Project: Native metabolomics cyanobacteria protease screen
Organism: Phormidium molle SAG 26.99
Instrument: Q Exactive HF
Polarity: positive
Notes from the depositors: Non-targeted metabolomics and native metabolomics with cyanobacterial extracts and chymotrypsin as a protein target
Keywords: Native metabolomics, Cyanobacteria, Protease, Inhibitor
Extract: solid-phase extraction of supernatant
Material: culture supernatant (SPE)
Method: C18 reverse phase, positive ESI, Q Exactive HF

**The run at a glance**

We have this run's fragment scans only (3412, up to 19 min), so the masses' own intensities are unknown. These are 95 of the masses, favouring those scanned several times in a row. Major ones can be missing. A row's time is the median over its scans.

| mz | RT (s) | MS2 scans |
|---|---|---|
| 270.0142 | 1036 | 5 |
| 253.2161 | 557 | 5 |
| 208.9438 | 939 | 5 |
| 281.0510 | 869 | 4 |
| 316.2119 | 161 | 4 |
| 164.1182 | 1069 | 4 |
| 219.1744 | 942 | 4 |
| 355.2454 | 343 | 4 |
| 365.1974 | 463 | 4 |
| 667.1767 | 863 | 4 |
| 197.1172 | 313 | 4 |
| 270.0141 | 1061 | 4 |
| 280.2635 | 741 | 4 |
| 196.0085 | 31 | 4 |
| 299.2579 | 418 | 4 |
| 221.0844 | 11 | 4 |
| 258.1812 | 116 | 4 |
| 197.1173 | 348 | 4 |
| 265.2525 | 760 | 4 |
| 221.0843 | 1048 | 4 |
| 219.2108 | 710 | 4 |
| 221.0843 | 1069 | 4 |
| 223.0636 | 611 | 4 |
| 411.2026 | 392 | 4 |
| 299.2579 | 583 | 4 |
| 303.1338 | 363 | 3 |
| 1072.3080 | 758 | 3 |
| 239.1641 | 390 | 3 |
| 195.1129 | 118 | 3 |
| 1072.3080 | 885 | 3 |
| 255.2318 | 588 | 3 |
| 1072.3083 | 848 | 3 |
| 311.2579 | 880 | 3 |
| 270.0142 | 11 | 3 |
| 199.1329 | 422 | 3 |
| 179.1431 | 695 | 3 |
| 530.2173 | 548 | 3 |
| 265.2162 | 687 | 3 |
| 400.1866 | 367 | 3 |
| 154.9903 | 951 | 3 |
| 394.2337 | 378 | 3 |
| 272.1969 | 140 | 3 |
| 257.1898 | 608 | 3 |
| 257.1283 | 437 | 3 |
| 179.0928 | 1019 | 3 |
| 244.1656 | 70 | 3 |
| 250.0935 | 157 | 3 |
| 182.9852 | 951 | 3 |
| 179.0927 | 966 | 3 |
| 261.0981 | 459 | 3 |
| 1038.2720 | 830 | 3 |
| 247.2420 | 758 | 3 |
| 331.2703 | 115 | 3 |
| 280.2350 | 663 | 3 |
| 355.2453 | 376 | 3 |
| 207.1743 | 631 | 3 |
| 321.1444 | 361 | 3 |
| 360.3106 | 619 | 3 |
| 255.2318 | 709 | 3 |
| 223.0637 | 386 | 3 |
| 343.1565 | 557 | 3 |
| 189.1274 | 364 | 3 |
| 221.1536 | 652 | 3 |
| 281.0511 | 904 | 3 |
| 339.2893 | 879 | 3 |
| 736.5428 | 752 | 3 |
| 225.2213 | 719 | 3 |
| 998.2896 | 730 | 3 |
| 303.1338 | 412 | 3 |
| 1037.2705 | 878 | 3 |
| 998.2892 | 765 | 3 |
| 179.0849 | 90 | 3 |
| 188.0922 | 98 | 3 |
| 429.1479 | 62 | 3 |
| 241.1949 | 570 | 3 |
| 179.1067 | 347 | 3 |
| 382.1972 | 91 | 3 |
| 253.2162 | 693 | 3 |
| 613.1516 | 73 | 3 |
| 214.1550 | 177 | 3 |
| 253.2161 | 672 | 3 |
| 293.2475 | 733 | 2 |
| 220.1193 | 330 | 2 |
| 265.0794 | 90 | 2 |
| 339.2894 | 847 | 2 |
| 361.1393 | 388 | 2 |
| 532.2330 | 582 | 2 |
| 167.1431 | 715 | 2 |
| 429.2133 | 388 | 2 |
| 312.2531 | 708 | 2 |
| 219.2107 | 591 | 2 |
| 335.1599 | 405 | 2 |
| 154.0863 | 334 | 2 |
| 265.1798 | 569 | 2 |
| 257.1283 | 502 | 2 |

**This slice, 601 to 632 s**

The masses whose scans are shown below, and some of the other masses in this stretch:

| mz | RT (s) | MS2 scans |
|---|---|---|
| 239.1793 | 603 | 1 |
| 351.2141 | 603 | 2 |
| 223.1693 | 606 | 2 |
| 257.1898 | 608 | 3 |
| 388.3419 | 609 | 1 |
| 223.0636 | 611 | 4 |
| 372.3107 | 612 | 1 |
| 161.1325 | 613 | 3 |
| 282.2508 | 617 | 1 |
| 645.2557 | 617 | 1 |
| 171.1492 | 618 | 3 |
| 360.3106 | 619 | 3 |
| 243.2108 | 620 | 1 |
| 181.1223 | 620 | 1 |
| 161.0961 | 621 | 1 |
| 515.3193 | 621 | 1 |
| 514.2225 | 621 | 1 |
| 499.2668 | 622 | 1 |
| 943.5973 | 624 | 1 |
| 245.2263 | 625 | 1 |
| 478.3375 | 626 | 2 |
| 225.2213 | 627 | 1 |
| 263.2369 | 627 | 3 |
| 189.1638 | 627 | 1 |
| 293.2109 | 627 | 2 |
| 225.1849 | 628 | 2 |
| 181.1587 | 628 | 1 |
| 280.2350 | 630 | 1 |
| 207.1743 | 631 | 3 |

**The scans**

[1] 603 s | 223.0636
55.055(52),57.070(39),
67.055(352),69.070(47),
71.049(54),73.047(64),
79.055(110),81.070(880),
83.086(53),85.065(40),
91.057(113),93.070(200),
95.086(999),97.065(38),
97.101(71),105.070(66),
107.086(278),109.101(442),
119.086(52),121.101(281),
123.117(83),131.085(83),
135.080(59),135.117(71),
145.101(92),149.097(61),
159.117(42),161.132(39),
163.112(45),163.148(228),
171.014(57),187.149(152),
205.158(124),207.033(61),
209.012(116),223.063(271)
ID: Fragments with one fitting formula: 135.080 C9H11O+, 131.085 C10H11+, 119.086 C9H11+, 107.086 C8H11+, 105.070 C8H9+, 97.101 C7H13+, 95.086 C7H11+, 93.070 C7H9+, 83.086 C6H11+, 81.070 C6H9+, 79.055 C6H7+, 71.049 C4H7O+. No confident formula. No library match.

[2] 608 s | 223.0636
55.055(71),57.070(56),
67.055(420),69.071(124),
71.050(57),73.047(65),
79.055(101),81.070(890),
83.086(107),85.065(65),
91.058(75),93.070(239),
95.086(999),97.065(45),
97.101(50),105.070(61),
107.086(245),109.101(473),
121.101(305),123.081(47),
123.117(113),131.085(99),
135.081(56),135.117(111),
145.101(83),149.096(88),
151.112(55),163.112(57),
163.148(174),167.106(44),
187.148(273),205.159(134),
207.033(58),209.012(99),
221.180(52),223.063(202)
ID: Fragments with one fitting formula: 135.081 C9H11O+, 131.085 C10H11+, 107.086 C8H11+, 105.070 C8H9+, 95.086 C7H11+, 93.070 C7H9+, 85.065 C5H9O+, 83.086 C6H11+, 81.070 C6H9+, 79.055 C6H7+, 71.050 C4H7O+, 67.055 C5H7+, 57.070 C4H9+, 55.055 C4H7+. No confident formula. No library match.

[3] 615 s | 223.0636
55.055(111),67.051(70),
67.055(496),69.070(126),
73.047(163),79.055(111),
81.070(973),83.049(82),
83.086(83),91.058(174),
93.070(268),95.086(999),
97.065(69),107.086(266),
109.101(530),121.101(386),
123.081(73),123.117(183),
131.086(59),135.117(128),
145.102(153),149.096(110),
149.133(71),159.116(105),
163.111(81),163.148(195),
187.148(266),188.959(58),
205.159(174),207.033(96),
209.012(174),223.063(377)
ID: Fragments with one fitting formula: 131.086 C10H11+, 107.086 C8H11+, 97.065 C6H9O+, 95.086 C7H11+, 93.070 C7H9+, 83.086 C6H11+, 83.049 C5H7O+, 81.070 C6H9+, 79.055 C6H7+, 69.070 C5H9+, 67.055 C5H7+, 55.055 C4H7+. No confident formula. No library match.

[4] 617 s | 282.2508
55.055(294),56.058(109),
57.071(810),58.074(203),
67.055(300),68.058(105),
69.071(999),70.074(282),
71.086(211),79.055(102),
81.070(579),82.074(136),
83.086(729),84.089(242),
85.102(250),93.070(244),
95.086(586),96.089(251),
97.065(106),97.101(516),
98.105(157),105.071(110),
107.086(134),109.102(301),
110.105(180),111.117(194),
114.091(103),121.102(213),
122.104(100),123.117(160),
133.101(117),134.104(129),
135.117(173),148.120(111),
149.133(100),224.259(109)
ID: Fragments with one fitting formula: 85.102 C6H13+, 81.070 C6H9+, 79.055 C6H7+, 71.086 C5H11+, 69.071 C5H9+, 67.055 C5H7+. No confident formula. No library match.

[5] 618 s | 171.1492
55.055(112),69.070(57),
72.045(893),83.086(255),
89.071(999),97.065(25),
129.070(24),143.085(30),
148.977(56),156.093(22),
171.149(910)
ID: C9H19N2O+; most likely C9H18N2O as [M+H]+. No structure assigned.
Chance of each structure for C9H18N2O [M+H]+: 3-Cyclohexyl-1,1-dimethylurea, CN(C)C(=O)NC1CCCCC1: 0.28; something else: 0.72
Assigned peaks: 171.149 = C9H19N2O+ (precursor); 89.071 = C3H9N2O+; 83.086 = C6H11+; 72.045 = C3H6NO+; 69.070 = C5H9+; 55.055 = C4H7+

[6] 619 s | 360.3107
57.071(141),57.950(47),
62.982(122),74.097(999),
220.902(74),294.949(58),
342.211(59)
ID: Tentative composition C20H42NO4+. A better scan would help confirm this.
Assigned peaks: 74.097 = C4H12N+; 57.071 = C4H9+

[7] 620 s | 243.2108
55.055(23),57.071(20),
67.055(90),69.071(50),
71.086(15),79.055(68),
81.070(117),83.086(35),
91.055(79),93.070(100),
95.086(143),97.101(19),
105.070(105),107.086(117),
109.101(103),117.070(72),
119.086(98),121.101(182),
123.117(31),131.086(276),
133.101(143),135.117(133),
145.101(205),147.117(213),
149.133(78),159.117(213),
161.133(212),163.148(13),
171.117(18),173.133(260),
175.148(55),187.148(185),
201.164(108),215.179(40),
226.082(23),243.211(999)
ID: Ion formula C18H27+; adduct and structure open.
Assigned peaks: 243.211 = C18H27+ (precursor); 215.179 = C16H23+; 201.164 = C15H21+; 187.148 = C14H19+; 175.148 = C13H19+; 173.133 = C13H17+; 171.117 = C13H15+; 163.148 = C12H19+; 161.133 = C12H17+; 159.117 = C12H15+; 149.133 = C11H17+; 147.117 = C11H15+; 145.101 = C11H13+; 135.117 = C10H15+; 133.101 = C10H13+; 131.086 = C10H11+; 123.117 = C9H15+; 121.101 = C9H13+; 119.086 = C9H11+; 117.070 = C9H9+; 109.101 = C8H13+; 107.086 = C8H11+; 105.070 = C8H9+; 97.101 = C7H13+; 95.086 = C7H11+; 93.070 = C7H9+; 91.055 = C7H7+; 83.086 = C6H11+; 81.070 = C6H9+; 79.055 = C6H7+; 71.086 = C5H11+; 69.071 = C5H9+; 67.055 = C5H7+; 57.071 = C4H9+; 55.055 = C4H7+

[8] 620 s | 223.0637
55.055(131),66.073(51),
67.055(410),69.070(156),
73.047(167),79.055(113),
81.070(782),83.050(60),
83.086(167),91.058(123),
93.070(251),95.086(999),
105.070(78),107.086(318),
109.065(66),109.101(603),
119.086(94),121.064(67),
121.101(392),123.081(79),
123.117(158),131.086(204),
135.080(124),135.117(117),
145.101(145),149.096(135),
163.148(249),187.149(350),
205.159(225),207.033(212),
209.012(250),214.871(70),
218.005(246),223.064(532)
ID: Fragments with one fitting formula: 131.086 C10H11+, 119.086 C9H11+, 109.065 C7H9O+, 107.086 C8H11+, 105.070 C8H9+, 95.086 C7H11+, 93.070 C7H9+, 83.086 C6H11+, 83.050 C5H7O+, 81.070 C6H9+, 79.055 C6H7+, 69.070 C5H9+, 67.055 C5H7+. No confident formula. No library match.

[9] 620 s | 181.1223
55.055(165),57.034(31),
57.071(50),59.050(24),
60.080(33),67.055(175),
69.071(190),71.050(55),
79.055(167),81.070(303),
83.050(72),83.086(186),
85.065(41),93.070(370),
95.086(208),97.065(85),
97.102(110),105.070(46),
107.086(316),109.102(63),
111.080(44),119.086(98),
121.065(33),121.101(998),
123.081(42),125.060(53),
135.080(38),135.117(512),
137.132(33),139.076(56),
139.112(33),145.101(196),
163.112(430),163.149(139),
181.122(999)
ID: [M+H]+ of C11H16O2. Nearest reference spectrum Dihydroactinidiolide, CC1(C)CCCC2(C)OC(=O)C=C12; the fit is partial, so an isomer is as likely.
Assigned peaks: 181.122 = C11H17O2+ (precursor); 163.112 = C11H15O+; 145.101 = C11H13+; 139.076 = C8H11O2+; 137.132 = C10H17+; 135.117 = C10H15+; 125.060 = C7H9O2+; 123.081 = C8H11O+; 121.101 = C9H13+; 121.065 = C8H9O+; 119.086 = C9H11+; 109.102 = C8H13+; 107.086 = C8H11+; 105.070 = C8H9+; 97.065 = C6H9O+; 95.086 = C7H11+; 93.070 = C7H9+; 83.086 = C6H11+; 81.070 = C6H9+; 79.055 = C6H7+; 69.071 = C5H9+; 67.055 = C5H7+; 59.050 = C3H7O+; 57.071 = C4H9+; 55.055 = C4H7+

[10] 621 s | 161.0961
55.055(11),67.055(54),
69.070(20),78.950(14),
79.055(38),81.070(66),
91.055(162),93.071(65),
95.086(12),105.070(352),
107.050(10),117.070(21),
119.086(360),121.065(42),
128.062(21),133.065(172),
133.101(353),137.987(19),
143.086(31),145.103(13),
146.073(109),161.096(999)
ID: Ion formula C11H13O+; adduct and structure open.
Assigned peaks: 161.096 = C11H13O+ (precursor); 146.073 = C10H10O+•; 143.086 = C11H11+; 133.101 = C10H13+; 133.065 = C9H9O+; 121.065 = C8H9O+; 119.086 = C9H11+; 117.070 = C9H9+; 105.070 = C8H9+; 93.071 = C7H9+; 91.055 = C7H7+; 81.070 = C6H9+; 79.055 = C6H7+; 69.070 = C5H9+; 67.055 = C5H7+

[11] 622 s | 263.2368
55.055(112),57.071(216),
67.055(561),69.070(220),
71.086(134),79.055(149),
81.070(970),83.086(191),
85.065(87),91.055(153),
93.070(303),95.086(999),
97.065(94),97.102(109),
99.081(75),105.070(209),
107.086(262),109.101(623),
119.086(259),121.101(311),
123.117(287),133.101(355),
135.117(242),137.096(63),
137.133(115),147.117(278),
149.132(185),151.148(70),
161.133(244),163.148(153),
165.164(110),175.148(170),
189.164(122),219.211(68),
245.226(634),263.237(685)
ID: Ion formula C18H31O+; adduct and structure open.
Assigned peaks: 263.237 = C18H31O+ (precursor); 245.226 = C18H29+; 219.211 = C16H27+; 189.164 = C14H21+; 175.148 = C13H19+; 165.164 = C12H21+; 163.148 = C12H19+; 161.133 = C12H17+; 151.148 = C11H19+; 149.132 = C11H17+; 147.117 = C11H15+; 137.133 = C10H17+; 137.096 = C9H13O+; 135.117 = C10H15+; 133.101 = C10H13+; 123.117 = C9H15+; 121.101 = C9H13+; 119.086 = C9H11+; 109.101 = C8H13+; 107.086 = C8H11+; 105.070 = C8H9+; 99.081 = C6H11O+; 97.102 = C7H13+; 97.065 = C6H9O+; 95.086 = C7H11+; 93.070 = C7H9+; 91.055 = C7H7+; 85.065 = C5H9O+; 83.086 = C6H11+; 81.070 = C6H9+; 79.055 = C6H7+; 71.086 = C5H11+; 69.070 = C5H9+; 67.055 = C5H7+; 57.071 = C4H9+; 55.055 = C4H7+

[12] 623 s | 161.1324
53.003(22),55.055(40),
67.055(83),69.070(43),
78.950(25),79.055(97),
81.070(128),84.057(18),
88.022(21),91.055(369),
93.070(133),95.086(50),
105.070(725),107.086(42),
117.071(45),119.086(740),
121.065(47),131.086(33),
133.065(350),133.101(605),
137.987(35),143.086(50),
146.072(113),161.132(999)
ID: Ion formula C12H17+; adduct and structure open.
Assigned peaks: 161.132 = C12H17+ (precursor); 133.101 = C10H13+; 131.086 = C10H11+; 119.086 = C9H11+; 117.071 = C9H9+; 107.086 = C8H11+; 105.070 = C8H9+; 95.086 = C7H11+; 93.070 = C7H9+; 91.055 = C7H7+; 81.070 = C6H9+; 79.055 = C6H7+; 69.070 = C5H9+; 67.055 = C5H7+; 55.055 = C4H7+

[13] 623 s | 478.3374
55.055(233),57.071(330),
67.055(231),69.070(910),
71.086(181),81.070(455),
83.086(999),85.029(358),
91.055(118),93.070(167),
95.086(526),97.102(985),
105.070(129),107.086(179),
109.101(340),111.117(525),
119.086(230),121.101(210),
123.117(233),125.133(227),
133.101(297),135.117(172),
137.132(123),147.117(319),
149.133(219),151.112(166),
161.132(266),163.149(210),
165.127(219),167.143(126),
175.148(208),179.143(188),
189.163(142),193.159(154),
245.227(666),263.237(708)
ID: Tentative formulas, best first: C24H48NO8+, score 0.70. The first would be C24H44O8 as [M+NH4]+. Assuming C24H48NO8+: fragment formulas: 245.227 C18H29+, 193.159 C13H21O+, 189.163 C14H21+, 179.143 C12H19O+, 175.148 C13H19+, 167.143 C11H19O+, 165.127 C11H17O+, 163.149 C12H19+, 161.132 C12H17+, 151.112 C10H15O+, 149.133 C11H17+, 147.117 C11H15+, 137.132 C10H17+, 135.117 C10H15+, 133.101 C10H13+, 125.133 C9H17+, 123.117 C9H15+, 121.101 C9H13+, 119.086 C9H11+, 111.117 C8H15+, 109.101 C8H13+, 107.086 C8H11+, 105.070 C8H9+, 97.102 C7H13+, 95.086 C7H11+, 93.070 C7H9+, 91.055 C7H7+, 85.029 C4H5O2+, 83.086 C6H11+, 81.070 C6H9+, 71.086 C5H11+, 69.070 C5H9+, 67.055 C5H7+, 57.071 C4H9+, 55.055 C4H7+. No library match.

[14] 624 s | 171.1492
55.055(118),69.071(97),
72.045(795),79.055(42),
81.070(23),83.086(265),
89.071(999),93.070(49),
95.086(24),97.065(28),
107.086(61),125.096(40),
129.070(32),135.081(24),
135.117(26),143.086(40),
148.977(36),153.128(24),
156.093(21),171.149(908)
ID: C9H19N2O+; most likely C9H18N2O as [M+H]+. No structure assigned.
Chance of each structure for C9H18N2O [M+H]+: 3-Cyclohexyl-1,1-dimethylurea, CN(C)C(=O)NC1CCCCC1: 0.37; something else: 0.63
Assigned peaks: 171.149 = C9H19N2O+ (precursor); 125.096 = C8H13O+; 107.086 = C8H11+; 93.070 = C7H9+; 89.071 = C3H9N2O+; 83.086 = C6H11+; 79.055 = C6H7+; 72.045 = C3H6NO+; 69.071 = C5H9+; 55.055 = C4H7+

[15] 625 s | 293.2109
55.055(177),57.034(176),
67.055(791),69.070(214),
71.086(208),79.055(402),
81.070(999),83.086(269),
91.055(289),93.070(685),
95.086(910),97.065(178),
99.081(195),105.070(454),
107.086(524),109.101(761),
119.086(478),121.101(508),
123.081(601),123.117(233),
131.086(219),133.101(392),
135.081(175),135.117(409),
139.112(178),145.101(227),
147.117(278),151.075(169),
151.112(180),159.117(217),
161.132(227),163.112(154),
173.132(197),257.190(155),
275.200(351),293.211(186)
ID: Ion formula C18H29O3+; adduct and structure open.
Assigned peaks: 293.211 = C18H29O3+ (precursor); 275.200 = C18H27O2+; 257.190 = C18H25O+; 173.132 = C13H17+; 163.112 = C11H15O+; 161.132 = C12H17+; 159.117 = C12H15+; 151.112 = C10H15O+; 151.075 = C9H11O2+; 147.117 = C11H15+; 145.101 = C11H13+; 139.112 = C9H15O+; 135.117 = C10H15+; 135.081 = C9H11O+; 133.101 = C10H13+; 131.086 = C10H11+; 123.117 = C9H15+; 123.081 = C8H11O+; 121.101 = C9H13+; 119.086 = C9H11+; 109.101 = C8H13+; 107.086 = C8H11+; 105.070 = C8H9+; 99.081 = C6H11O+; 97.065 = C6H9O+; 95.086 = C7H11+; 93.070 = C7H9+; 91.055 = C7H7+; 83.086 = C6H11+; 81.070 = C6H9+; 79.055 = C6H7+; 71.086 = C5H11+; 69.070 = C5H9+; 67.055 = C5H7+; 57.034 = C3H5O+; 55.055 = C4H7+

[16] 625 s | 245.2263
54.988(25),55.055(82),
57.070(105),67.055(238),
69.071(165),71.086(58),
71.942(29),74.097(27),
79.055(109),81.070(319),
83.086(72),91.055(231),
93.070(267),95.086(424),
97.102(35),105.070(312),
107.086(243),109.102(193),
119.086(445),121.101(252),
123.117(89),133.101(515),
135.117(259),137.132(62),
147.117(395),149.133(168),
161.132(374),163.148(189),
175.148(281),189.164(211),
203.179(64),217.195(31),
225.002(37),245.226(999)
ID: Ion formula C18H29+; adduct and structure open.
Assigned peaks: 245.226 = C18H29+ (precursor); 217.195 = C16H25+; 203.179 = C15H23+; 189.164 = C14H21+; 175.148 = C13H19+; 163.148 = C12H19+; 161.132 = C12H17+; 149.133 = C11H17+; 147.117 = C11H15+; 137.132 = C10H17+; 135.117 = C10H15+; 133.101 = C10H13+; 123.117 = C9H15+; 121.101 = C9H13+; 119.086 = C9H11+; 109.102 = C8H13+; 107.086 = C8H11+; 105.070 = C8H9+; 97.102 = C7H13+; 95.086 = C7H11+; 93.070 = C7H9+; 91.055 = C7H7+; 83.086 = C6H11+; 81.070 = C6H9+; 79.055 = C6H7+; 71.086 = C5H11+; 69.071 = C5H9+; 67.055 = C5H7+; 57.070 = C4H9+; 55.055 = C4H7+

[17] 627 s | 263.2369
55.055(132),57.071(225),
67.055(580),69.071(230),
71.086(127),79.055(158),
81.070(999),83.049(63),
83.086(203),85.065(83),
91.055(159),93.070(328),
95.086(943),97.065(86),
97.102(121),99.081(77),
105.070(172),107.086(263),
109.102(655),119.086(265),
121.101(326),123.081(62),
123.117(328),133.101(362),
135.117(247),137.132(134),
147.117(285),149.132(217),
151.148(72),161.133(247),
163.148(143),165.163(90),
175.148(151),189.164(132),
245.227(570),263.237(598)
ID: Ion formula C18H31O+; adduct and structure open.
Assigned peaks: 263.237 = C18H31O+ (precursor); 245.227 = C18H29+; 189.164 = C14H21+; 175.148 = C13H19+; 165.163 = C12H21+; 163.148 = C12H19+; 161.133 = C12H17+; 151.148 = C11H19+; 149.132 = C11H17+; 147.117 = C11H15+; 137.132 = C10H17+; 135.117 = C10H15+; 133.101 = C10H13+; 123.117 = C9H15+; 123.081 = C8H11O+; 121.101 = C9H13+; 119.086 = C9H11+; 109.102 = C8H13+; 107.086 = C8H11+; 105.070 = C8H9+; 99.081 = C6H11O+; 97.102 = C7H13+; 97.065 = C6H9O+; 95.086 = C7H11+; 93.070 = C7H9+; 91.055 = C7H7+; 85.065 = C5H9O+; 83.086 = C6H11+; 83.049 = C5H7O+; 81.070 = C6H9+; 79.055 = C6H7+; 71.086 = C5H11+; 69.071 = C5H9+; 67.055 = C5H7+; 57.071 = C4H9+; 55.055 = C4H7+

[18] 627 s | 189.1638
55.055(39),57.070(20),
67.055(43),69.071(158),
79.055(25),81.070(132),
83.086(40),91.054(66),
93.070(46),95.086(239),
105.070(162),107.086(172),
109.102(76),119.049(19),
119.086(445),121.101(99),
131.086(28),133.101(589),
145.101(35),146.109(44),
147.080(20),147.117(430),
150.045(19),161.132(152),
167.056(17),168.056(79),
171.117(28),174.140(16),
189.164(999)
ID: Ion formula C14H21+; adduct and structure open.
Assigned peaks: 189.164 = C14H21+ (precursor); 161.132 = C12H17+; 147.117 = C11H15+; 145.101 = C11H13+; 133.101 = C10H13+; 131.086 = C10H11+; 121.101 = C9H13+; 119.086 = C9H11+; 109.102 = C8H13+; 107.086 = C8H11+; 105.070 = C8H9+; 95.086 = C7H11+; 93.070 = C7H9+; 91.054 = C7H7+; 83.086 = C6H11+; 81.070 = C6H9+; 79.055 = C6H7+; 69.071 = C5H9+; 67.055 = C5H7+; 55.055 = C4H7+

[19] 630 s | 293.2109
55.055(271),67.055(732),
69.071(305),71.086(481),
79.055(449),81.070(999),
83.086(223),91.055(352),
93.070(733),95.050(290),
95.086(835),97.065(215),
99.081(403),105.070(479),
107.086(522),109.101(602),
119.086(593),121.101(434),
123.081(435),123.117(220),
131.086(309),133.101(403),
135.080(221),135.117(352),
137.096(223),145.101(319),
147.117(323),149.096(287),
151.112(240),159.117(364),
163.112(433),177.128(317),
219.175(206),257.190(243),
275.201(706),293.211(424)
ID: Ion formula C18H29O3+; adduct and structure open.
Assigned peaks: 293.211 = C18H29O3+ (precursor); 275.201 = C18H27O2+; 257.190 = C18H25O+; 219.175 = C15H23O+; 177.128 = C12H17O+; 163.112 = C11H15O+; 159.117 = C12H15+; 151.112 = C10H15O+; 149.096 = C10H13O+; 147.117 = C11H15+; 145.101 = C11H13+; 137.096 = C9H13O+; 135.117 = C10H15+; 135.080 = C9H11O+; 133.101 = C10H13+; 131.086 = C10H11+; 123.117 = C9H15+; 123.081 = C8H11O+; 121.101 = C9H13+; 119.086 = C9H11+; 109.101 = C8H13+; 107.086 = C8H11+; 105.070 = C8H9+; 99.081 = C6H11O+; 97.065 = C6H9O+; 95.086 = C7H11+; 95.050 = C6H7O+; 93.070 = C7H9+; 91.055 = C7H7+; 83.086 = C6H11+; 81.070 = C6H9+; 79.055 = C6H7+; 71.086 = C5H11+; 69.071 = C5H9+; 67.055 = C5H7+; 55.055 = C4H7+

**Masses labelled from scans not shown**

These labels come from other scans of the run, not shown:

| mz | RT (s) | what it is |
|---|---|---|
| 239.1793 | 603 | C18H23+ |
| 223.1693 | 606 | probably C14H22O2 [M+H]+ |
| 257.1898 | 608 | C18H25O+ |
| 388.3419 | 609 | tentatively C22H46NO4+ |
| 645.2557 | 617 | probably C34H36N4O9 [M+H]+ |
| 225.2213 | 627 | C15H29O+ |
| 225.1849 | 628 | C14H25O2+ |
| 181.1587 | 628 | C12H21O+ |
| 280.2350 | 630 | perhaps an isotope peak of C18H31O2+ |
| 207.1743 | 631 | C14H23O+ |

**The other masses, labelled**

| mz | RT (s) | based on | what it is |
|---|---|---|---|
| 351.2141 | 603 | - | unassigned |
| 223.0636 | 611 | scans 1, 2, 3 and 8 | unassigned |
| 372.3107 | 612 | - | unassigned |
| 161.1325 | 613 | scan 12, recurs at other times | C12H17+ (perhaps background, or a peak's tail) |
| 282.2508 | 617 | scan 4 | unassigned |
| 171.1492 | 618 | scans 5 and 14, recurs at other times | probably C9H18N2O [M+H]+ (perhaps background, or a peak's tail) |
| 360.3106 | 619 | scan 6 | tentatively C20H42NO4+ |
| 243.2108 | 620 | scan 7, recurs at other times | C18H27+ (perhaps background, or a peak's tail) |
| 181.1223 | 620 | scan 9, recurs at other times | tentatively Dihydroactinidiolide or an isomer, C11H16O2 [M+H]+ (perhaps background, or a peak's tail) |
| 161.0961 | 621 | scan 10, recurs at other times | C11H13O+ (perhaps background, or a peak's tail) |
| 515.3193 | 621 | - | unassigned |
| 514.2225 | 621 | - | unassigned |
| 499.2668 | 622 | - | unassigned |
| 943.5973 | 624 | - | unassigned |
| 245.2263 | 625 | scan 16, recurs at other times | C18H29+ (perhaps background, or a peak's tail) |
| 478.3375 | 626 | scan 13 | unassigned |
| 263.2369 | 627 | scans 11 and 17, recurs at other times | C18H31O+ (perhaps background, or a peak's tail) |
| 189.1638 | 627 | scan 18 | C14H21+ |
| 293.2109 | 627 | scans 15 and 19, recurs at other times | C18H29O3+ (perhaps background, or a peak's tail) |